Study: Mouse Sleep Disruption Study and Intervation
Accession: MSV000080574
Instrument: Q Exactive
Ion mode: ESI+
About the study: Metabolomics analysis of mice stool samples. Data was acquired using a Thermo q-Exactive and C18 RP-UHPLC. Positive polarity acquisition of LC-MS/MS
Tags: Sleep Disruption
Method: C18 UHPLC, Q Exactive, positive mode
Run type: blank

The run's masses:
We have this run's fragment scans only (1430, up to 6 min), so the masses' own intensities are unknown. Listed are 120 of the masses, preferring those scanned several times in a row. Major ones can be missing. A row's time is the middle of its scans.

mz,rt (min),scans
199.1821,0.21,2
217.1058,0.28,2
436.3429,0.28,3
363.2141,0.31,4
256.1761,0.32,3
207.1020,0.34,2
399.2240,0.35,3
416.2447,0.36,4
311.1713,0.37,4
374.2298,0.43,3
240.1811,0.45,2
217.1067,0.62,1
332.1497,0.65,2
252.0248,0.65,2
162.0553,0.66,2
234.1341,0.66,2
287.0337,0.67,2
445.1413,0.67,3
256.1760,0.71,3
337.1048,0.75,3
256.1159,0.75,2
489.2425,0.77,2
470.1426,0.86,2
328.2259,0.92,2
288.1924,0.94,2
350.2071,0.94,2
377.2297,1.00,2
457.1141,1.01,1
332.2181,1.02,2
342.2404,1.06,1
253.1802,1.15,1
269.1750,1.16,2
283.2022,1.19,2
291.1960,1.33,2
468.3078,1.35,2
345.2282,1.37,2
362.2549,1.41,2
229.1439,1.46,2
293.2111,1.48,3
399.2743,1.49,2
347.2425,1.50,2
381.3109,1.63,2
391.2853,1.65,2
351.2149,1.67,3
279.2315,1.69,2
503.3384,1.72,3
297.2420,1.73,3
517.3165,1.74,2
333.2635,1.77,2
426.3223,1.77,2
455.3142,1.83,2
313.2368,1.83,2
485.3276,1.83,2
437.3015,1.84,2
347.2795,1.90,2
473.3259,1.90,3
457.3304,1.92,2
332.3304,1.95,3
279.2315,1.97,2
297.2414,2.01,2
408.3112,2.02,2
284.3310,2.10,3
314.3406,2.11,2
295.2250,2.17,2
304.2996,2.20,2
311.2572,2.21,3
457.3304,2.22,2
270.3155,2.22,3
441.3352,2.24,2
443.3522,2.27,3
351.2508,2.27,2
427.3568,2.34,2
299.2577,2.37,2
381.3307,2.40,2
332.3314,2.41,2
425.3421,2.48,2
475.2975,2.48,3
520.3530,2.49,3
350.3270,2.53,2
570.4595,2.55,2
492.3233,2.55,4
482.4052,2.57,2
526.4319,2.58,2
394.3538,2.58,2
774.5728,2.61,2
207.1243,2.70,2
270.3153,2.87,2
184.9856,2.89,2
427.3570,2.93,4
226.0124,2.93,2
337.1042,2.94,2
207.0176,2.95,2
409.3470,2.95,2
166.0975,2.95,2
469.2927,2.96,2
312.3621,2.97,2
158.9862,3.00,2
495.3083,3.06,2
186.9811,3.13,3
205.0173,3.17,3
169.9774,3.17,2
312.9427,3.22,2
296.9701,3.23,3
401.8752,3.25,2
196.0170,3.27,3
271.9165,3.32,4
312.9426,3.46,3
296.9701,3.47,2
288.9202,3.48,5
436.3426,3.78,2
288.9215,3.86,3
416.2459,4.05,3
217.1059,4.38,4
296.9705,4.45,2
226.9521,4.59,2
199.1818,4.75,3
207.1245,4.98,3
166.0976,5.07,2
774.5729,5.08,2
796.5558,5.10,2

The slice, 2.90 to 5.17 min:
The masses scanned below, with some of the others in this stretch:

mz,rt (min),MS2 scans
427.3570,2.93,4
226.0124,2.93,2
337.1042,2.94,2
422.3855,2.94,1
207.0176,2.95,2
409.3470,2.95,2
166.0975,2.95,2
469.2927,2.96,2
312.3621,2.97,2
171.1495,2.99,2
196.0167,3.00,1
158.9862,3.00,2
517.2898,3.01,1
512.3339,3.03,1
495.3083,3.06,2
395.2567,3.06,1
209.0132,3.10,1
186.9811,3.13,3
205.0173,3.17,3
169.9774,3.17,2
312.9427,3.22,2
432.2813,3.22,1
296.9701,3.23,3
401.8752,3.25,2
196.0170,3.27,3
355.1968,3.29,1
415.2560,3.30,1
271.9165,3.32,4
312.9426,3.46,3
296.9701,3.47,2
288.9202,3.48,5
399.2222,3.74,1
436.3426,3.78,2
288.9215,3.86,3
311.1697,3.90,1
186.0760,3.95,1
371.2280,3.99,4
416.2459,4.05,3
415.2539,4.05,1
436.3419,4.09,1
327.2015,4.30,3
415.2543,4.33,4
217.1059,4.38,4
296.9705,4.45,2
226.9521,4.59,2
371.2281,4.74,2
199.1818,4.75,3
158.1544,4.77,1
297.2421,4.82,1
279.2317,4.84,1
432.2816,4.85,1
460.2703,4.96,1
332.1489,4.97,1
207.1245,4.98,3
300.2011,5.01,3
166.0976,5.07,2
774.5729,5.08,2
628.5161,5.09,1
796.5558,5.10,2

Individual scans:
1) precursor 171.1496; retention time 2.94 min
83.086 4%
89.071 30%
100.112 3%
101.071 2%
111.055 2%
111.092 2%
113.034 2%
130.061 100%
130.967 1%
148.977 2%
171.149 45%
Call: Likely formula C9H18N2O ([M+H]+, ion C9H19N2O+). Much of the strong signal is not assigned to this ion.

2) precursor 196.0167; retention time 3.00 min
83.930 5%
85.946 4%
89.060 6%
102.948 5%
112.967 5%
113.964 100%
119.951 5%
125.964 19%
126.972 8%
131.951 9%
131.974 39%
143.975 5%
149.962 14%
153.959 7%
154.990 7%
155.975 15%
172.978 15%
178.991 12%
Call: Likely inorganic or metal-containing ion.

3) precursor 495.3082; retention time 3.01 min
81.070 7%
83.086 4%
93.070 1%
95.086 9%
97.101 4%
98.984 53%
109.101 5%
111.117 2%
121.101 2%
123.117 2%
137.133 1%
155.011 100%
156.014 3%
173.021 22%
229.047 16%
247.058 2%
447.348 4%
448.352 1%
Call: Likely formula C24H47O8P ([M+H]+, ion C24H48O8P+). Likely class: Glycerophospholipids.
Peaks:
- 81.070 C6H9+
- 95.086 C7H11+
- 97.101 C7H13+
- 98.984 H4O4P+
- 109.101 C8H13+
- 155.011 C3H8O5P+
- 173.021 C3H10O6P+
- 229.047 C6H14O7P+

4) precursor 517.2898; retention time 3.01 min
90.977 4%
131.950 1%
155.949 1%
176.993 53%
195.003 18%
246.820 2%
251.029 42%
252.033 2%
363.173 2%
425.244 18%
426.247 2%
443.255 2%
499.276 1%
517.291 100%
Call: Elutes with scan 3, and the two masses fit one molecule, C24H47O8P, as [M+H]+ there and [M+Na]+ here. Tentatively the lipid LPG O-18:2 (C24H47O8P, [M+Na]+).
Peaks:
- 176.993 C3H7NaO5P+
- 195.003 C3H9NaO6P+
- 251.029 C6H13NaO7P+
- 517.291 precursor

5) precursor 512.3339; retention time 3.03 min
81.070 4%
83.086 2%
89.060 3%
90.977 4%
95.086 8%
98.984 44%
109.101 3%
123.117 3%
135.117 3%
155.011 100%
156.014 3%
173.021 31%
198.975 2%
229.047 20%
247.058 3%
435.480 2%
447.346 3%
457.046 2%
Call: Elutes with scan 4, and together they fit one molecule, C24H47O8P, as [M+Na]+ there and [M+NH4]+ here. That would make the ion C24H51NO8P+.
Peaks:
- 95.086 C7H11+
- 98.984 H4O4P+
- 155.011 C3H8O5P+
- 173.021 C3H10O6P+
- 229.047 C6H14O7P+

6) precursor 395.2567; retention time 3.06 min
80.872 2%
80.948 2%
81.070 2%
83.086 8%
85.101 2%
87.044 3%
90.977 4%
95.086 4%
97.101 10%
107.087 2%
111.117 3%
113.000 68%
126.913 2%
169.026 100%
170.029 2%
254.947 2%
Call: Ranked ion formulas (unconfirmed): C19H40O6P+ 0.30. Small ions: 97.101 C7H13+, 83.086 C6H11+.

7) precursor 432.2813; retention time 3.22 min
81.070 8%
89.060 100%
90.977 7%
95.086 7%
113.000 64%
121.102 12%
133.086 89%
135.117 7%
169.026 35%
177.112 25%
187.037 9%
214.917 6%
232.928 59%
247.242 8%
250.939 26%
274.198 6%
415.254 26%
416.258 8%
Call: Likely Nonaethylene glycol, OCCOCCOCCOCCOCCOCCOCCOCCOCCO (C18H38O10, [M+NH4]+).
Possible structures for C18H38O10 [M+NH4]+ (probability):
- Nonaethylene glycol, OCCOCCOCCOCCOCCOCCOCCOCCOCCO, p=0.73
- none of these, p=0.27
Peaks:
- 81.070 C6H9+
- 89.060 C4H9O2+
- 95.086 C7H11+
- 121.102 C9H13+
- 133.086 C6H13O3+
- 135.117 C10H15+
- 177.112 C8H17O4+
- 415.254 C18H39O10+ (loss of NH3)

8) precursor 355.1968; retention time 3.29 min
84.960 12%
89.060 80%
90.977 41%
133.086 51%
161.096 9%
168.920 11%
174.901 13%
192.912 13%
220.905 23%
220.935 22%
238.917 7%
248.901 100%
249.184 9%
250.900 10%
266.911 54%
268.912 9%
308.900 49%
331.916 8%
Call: Best ion formula, uncertain: C15H31O9+. This spectrum alone may not be enough to confirm it. Much of the strong signal is not assigned to this ion.

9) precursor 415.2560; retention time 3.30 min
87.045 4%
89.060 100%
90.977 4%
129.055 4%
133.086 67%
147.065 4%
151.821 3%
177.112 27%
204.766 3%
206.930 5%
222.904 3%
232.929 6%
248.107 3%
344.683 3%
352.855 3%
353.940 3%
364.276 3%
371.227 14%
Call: Nonaethylene glycol, OCCOCCOCCOCCOCCOCCOCCOCCOCCO or a close isomer (C18H38O10, [M+H]+). Likely class: Organooxygen compounds.
Possible structures for C18H38O10 [M+H]+ (probability):
- Nonaethylene glycol, OCCOCCOCCOCCOCCOCCOCCOCCOCCO, p=0.46
- none of these, p=0.54
Peaks:
- 87.045 C4H7O2+
- 89.060 C4H9O2+
- 129.055 C6H9O3+
- 133.086 C6H13O3+
- 177.112 C8H17O4+
- 371.227 C16H35O9+ (loss of C2H4O)

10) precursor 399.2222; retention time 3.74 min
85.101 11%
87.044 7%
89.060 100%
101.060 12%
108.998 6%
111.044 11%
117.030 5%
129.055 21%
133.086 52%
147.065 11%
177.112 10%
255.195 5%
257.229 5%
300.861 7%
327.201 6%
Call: Ranked ion formulas (unconfirmed): C17H35O10+ 0.61. The first would be C17H34O10 as [M+H]+. If C17H35O10+: assigned product ions: 327.201 C14H31O8+, 255.195 C15H27O3+, 177.112 C8H17O4+, 147.065 C6H11O4+, 133.086 C6H13O3+, 129.055 C6H9O3+, 111.044 C6H7O2+, 101.060 C5H9O2+, 89.060 C4H9O2+, 87.044 C4H7O2+, 85.101 C6H13+.

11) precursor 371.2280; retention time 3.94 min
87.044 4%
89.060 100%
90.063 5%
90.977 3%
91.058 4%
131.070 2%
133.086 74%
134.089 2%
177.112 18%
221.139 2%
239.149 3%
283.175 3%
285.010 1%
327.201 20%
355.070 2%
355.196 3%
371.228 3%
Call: C16H34O9, seen as [M+H]+; assigned to Octaethylene glycol, OCCOCCOCCOCCOCCOCCOCCOCCO. Likely class: Organooxygen compounds.
Possible structures for C16H34O9 [M+H]+ (probability):
- Octaethylene glycol, OCCOCCOCCOCCOCCOCCOCCOCCO, p=0.91
- none of these, p=0.09
Peaks:
- 87.044 C4H7O2+
- 89.060 C4H9O2+
- 133.086 C6H13O3+
- 177.112 C8H17O4+
- 327.201 C14H31O8+ (loss of C2H4O)
- 371.228 precursor

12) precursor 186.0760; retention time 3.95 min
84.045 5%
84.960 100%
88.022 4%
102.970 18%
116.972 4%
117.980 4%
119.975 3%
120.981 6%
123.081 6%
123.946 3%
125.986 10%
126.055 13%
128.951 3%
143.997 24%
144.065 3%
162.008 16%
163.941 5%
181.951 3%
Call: Ion formula C8H12NO4+; adduct and structure open. This ion alone may not settle the call. Much of the strong signal is not assigned to this ion.

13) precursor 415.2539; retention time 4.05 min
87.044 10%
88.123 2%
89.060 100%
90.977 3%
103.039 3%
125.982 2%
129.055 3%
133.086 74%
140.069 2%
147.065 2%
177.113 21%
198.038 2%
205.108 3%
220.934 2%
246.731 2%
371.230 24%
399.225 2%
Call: Likely Nonaethylene glycol, OCCOCCOCCOCCOCCOCCOCCOCCOCCO (C18H38O10, [M+H]+). Likely class: Organooxygen compounds.
Possible structures for C18H38O10 [M+H]+ (probability):
- Nonaethylene glycol, OCCOCCOCCOCCOCCOCCOCCOCCOCCO, p=0.90
- none of these, p=0.10
Peaks:
- 87.044 C4H7O2+
- 89.060 C4H9O2+
- 133.086 C6H13O3+
- 177.113 C8H17O4+
- 371.230 C16H35O9+ (loss of C2H4O)

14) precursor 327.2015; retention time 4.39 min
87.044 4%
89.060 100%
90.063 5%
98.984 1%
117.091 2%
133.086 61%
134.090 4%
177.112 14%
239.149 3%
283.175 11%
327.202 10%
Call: Ion formula C14H31O8+; adduct and structure open. Likely class: Organooxygen compounds.
Peaks:
- 87.044 C4H7O2+
- 89.060 C4H9O2+
- 133.086 C6H13O3+
- 177.112 C8H17O4+
- 283.175 C12H27O7+ (loss of C2H4O)
- 327.202 precursor

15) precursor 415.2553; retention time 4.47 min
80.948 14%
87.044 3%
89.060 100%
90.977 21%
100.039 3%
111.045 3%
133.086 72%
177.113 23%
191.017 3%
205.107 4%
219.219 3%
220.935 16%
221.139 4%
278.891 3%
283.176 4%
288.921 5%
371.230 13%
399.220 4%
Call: [M+H]+ of C18H38O10. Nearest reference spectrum Nonaethylene glycol, OCCOCCOCCOCCOCCOCCOCCOCCOCCO; the fit is partial, so an isomer is as likely.
Peaks:
- 87.044 C4H7O2+
- 89.060 C4H9O2+
- 133.086 C6H13O3+
- 177.113 C8H17O4+
- 221.139 C10H21O5+
- 283.176 C12H27O7+
- 371.230 C16H35O9+ (loss of C2H4O)

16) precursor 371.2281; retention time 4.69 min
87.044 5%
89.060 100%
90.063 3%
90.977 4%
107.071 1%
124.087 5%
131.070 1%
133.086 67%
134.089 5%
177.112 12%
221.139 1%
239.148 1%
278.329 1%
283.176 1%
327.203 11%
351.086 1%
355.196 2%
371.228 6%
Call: Ion formula C16H35O9+; adduct and structure open. Likely class: Organooxygen compounds.
Peaks:
- 87.044 C4H7O2+
- 89.060 C4H9O2+
- 133.086 C6H13O3+
- 177.112 C8H17O4+
- 327.203 C14H31O8+ (loss of C2H4O)
- 371.228 precursor

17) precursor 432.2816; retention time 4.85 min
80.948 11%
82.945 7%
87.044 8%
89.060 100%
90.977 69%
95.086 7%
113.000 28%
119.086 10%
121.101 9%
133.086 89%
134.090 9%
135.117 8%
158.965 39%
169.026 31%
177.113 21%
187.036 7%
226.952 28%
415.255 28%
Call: Likely Nonaethylene glycol, OCCOCCOCCOCCOCCOCCOCCOCCOCCO (C18H38O10, [M+NH4]+). Likely class: Organooxygen compounds.
Possible structures for C18H38O10 [M+NH4]+ (probability):
- Nonaethylene glycol, OCCOCCOCCOCCOCCOCCOCCOCCOCCO, p=0.85
- none of these, p=0.15
Peaks:
- 87.044 C4H7O2+
- 89.060 C4H9O2+
- 95.086 C7H11+
- 119.086 C9H11+
- 121.101 C9H13+
- 133.086 C6H13O3+
- 135.117 C10H15+
- 177.113 C8H17O4+
- 415.255 C18H39O10+ (loss of NH3)

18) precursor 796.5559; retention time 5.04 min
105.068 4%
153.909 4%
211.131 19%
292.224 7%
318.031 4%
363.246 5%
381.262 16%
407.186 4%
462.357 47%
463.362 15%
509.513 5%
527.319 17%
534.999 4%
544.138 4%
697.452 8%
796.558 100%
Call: Tentatively Rhizoleucinoside, CCCCCCCC(CC(=O)NC(CO)CC(C)C)OC(=O)CC(CCCCCCC)OC(=O)CC(CCCCCCC)OC1OC(C)C(O)C(O)C1O or a related isomer (C42H79NO11, [M+Na]+). Likely class: Fatty Acyls.
Peaks:
- 211.131 C10H20NaO3+
- 292.224 C16H31NNaO2+
- 697.452 C36H66NaO11+ (loss of C6H13N)
- 796.558 precursor

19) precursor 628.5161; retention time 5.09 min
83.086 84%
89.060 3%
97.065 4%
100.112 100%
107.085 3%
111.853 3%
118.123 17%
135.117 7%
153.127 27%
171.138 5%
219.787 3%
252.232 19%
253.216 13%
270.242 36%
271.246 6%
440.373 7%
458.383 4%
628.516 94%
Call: Likely formula C36H69NO7 ([M+H]+, ion C36H70NO7+).
Possible structures for C36H69NO7 [M+H]+ (probability):
- CCCCCCCC(O)CC(=O)OC(CCCCCCC)CC(=O)OC(CCCCCCC)CC(=O)NC(CO)CC(C)C (in silico), p=0.16
- none of these, p=0.84
Peaks:
- 83.086 C6H11+
- 97.065 C6H9O+
- 100.112 C6H14N+
- 118.123 C6H16NO+
- 135.117 C10H15+
- 153.127 C10H17O+
- 171.138 C10H19O2+
- 252.232 C16H30NO+
- 253.216 C16H29O2+
- 270.242 C16H32NO2+
- 440.373 C26H50NO4+
- 628.516 precursor

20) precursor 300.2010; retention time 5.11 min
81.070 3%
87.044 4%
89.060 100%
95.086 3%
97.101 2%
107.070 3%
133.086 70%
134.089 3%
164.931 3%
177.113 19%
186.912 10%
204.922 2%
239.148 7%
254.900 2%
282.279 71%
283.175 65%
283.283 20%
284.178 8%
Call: Likely Hexaethylene glycol, OCCOCCOCCOCCOCCOCCO (C12H26O7, [M+NH4]+).
Possible structures for C12H26O7 [M+NH4]+ (probability):
- Hexaethylene glycol, OCCOCCOCCOCCOCCOCCO, p=0.72
- none of these, p=0.28
Peaks:
- 89.060 C4H9O2+
- 133.086 C6H13O3+
- 239.148 C10H23O6+ (loss of C2H7NO)
- 283.175 C12H27O7+ (loss of NH3)

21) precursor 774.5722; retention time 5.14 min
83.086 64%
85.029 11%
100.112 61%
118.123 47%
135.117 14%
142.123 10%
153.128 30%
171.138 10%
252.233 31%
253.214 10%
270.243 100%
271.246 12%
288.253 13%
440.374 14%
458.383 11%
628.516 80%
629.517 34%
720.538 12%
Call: Elutes with scan 18, and together they fit one molecule, C42H79NO11, as [M+Na]+ there and [M+H]+ here. Tentatively Rhizoleucinoside, CCCCCCCC(CC(=O)NC(CO)CC(C)C)OC(=O)CC(CCCCCCC)OC(=O)CC(CCCCCCC)OC1OC(C)C(O)C(O)C1O or a related isomer (C42H79NO11, [M+H]+). Likely class: Fatty Acyls.
Possible structures for C42H79NO11 [M+H]+ (probability):
- Rhizoleucinoside, CCCCCCCC(CC(=O)NC(CO)CC(C)C)OC(=O)CC(CCCCCCC)OC(=O)CC(CCCCCCC)OC1OC(C)C(O)C(O)C1O, p=0.40
- none of these, p=0.60
Peaks:
- 83.086 C6H11+
- 85.029 C4H5O2+
- 100.112 C6H14N+
- 118.123 C6H16NO+
- 135.117 C10H15+
- 142.123 C8H16NO+
- 153.128 C10H17O+
- 171.138 C10H19O2+
- 252.233 C16H30NO+
- 270.243 C16H32NO2+
- 288.253 C16H34NO3+
- 440.374 C26H50NO4+
- 458.383 C26H52NO5+
- 628.516 C36H70NO7+

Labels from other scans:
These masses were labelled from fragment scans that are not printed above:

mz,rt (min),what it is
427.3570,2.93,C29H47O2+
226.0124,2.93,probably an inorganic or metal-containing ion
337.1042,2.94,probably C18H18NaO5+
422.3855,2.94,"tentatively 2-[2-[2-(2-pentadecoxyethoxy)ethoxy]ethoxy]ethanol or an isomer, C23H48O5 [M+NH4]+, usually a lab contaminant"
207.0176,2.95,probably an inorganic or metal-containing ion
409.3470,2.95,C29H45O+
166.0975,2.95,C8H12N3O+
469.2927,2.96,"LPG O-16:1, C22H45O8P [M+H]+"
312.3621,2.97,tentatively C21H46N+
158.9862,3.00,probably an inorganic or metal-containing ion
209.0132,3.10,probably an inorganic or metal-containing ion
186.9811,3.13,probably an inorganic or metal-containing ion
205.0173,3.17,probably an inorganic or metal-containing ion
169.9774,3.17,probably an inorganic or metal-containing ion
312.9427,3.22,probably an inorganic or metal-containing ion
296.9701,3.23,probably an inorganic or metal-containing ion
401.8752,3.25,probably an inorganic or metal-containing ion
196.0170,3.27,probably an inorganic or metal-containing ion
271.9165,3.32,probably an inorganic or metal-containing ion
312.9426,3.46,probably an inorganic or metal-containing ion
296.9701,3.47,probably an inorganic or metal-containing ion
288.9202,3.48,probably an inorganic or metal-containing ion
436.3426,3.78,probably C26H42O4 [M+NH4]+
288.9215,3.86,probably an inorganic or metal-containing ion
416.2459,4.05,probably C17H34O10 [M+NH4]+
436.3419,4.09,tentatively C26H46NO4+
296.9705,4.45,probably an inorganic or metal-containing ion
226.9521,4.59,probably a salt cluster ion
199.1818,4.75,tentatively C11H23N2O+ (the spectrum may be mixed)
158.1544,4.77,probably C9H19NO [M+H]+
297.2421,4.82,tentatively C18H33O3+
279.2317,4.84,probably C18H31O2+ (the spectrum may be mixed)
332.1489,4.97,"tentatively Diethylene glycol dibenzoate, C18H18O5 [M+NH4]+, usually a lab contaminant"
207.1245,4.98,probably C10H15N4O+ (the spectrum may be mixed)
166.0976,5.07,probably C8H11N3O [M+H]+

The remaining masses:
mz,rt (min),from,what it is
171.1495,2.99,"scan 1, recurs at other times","probably C9H18N2O [M+H]+ (the spectrum may be mixed) (perhaps background, or a peak's tail)"
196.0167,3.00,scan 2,probably an inorganic or metal-containing ion
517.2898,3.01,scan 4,"tentatively LPG O-18:2, C24H47O8P [M+Na]+"
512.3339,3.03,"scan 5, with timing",probably [M+NH4]+ of the molecule that gives 517.2898 (tentatively LPG O-18:2)
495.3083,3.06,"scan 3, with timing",probably [M+H]+ of the molecule that gives 517.2898 (tentatively LPG O-18:2)
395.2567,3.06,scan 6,unlabelled
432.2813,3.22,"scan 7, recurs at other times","likely Nonaethylene glycol, C18H38O10 [M+NH4]+, usually a lab contaminant (perhaps background, or a peak's tail)"
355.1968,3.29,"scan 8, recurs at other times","tentatively C15H31O9+ (the spectrum may be mixed) (perhaps background, or a peak's tail)"
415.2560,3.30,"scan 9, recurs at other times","Nonaethylene glycol or an isomer, C18H38O10 [M+H]+, usually a lab contaminant (perhaps background, or a peak's tail)"
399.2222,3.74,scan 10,unlabelled
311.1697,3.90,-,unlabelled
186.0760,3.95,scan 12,probably C8H12NO4+ (the spectrum may be mixed)
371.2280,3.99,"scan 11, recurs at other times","Octaethylene glycol, C16H34O9 [M+H]+, usually a lab contaminant (perhaps background, or a peak's tail)"
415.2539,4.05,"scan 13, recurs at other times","likely Nonaethylene glycol, C18H38O10 [M+H]+, usually a lab contaminant (perhaps background, or a peak's tail)"
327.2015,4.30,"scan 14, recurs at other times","C14H31O8+ (perhaps background, or a peak's tail)"
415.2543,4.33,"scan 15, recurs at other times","tentatively Nonaethylene glycol or an isomer, C18H38O10 [M+H]+, usually a lab contaminant (perhaps background, or a peak's tail)"
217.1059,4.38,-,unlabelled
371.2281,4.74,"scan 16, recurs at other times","C16H35O9+ (perhaps background, or a peak's tail)"
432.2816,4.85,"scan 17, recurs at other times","likely Nonaethylene glycol, C18H38O10 [M+NH4]+, usually a lab contaminant (perhaps background, or a peak's tail)"
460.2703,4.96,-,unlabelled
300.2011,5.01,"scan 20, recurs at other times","likely Hexaethylene glycol, C12H26O7 [M+NH4]+, usually a lab contaminant (perhaps background, or a peak's tail)"
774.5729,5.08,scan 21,"tentatively Rhizoleucinoside or an isomer, C42H79NO11 [M+H]+"
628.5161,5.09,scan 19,probably C36H69NO7 [M+H]+
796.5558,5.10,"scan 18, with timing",probably [M+Na]+ of the molecule that gives 774.5729 (tentatively Rhizoleucinoside or an isomer)

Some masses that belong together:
- At 3.01 min, 3 masses probably come from one molecule, tentatively LPG O-18:2 (C24H47O8P): 517.2898 [M+Na]+, 495.3083 [M+H]+ and 512.3339 [M+NH4]+.
- At 5.08 min, 2 masses probably come from one molecule, tentatively Rhizoleucinoside or an isomer (C42H79NO11): 774.5729 [M+H]+ and 796.5558 [M+Na]+.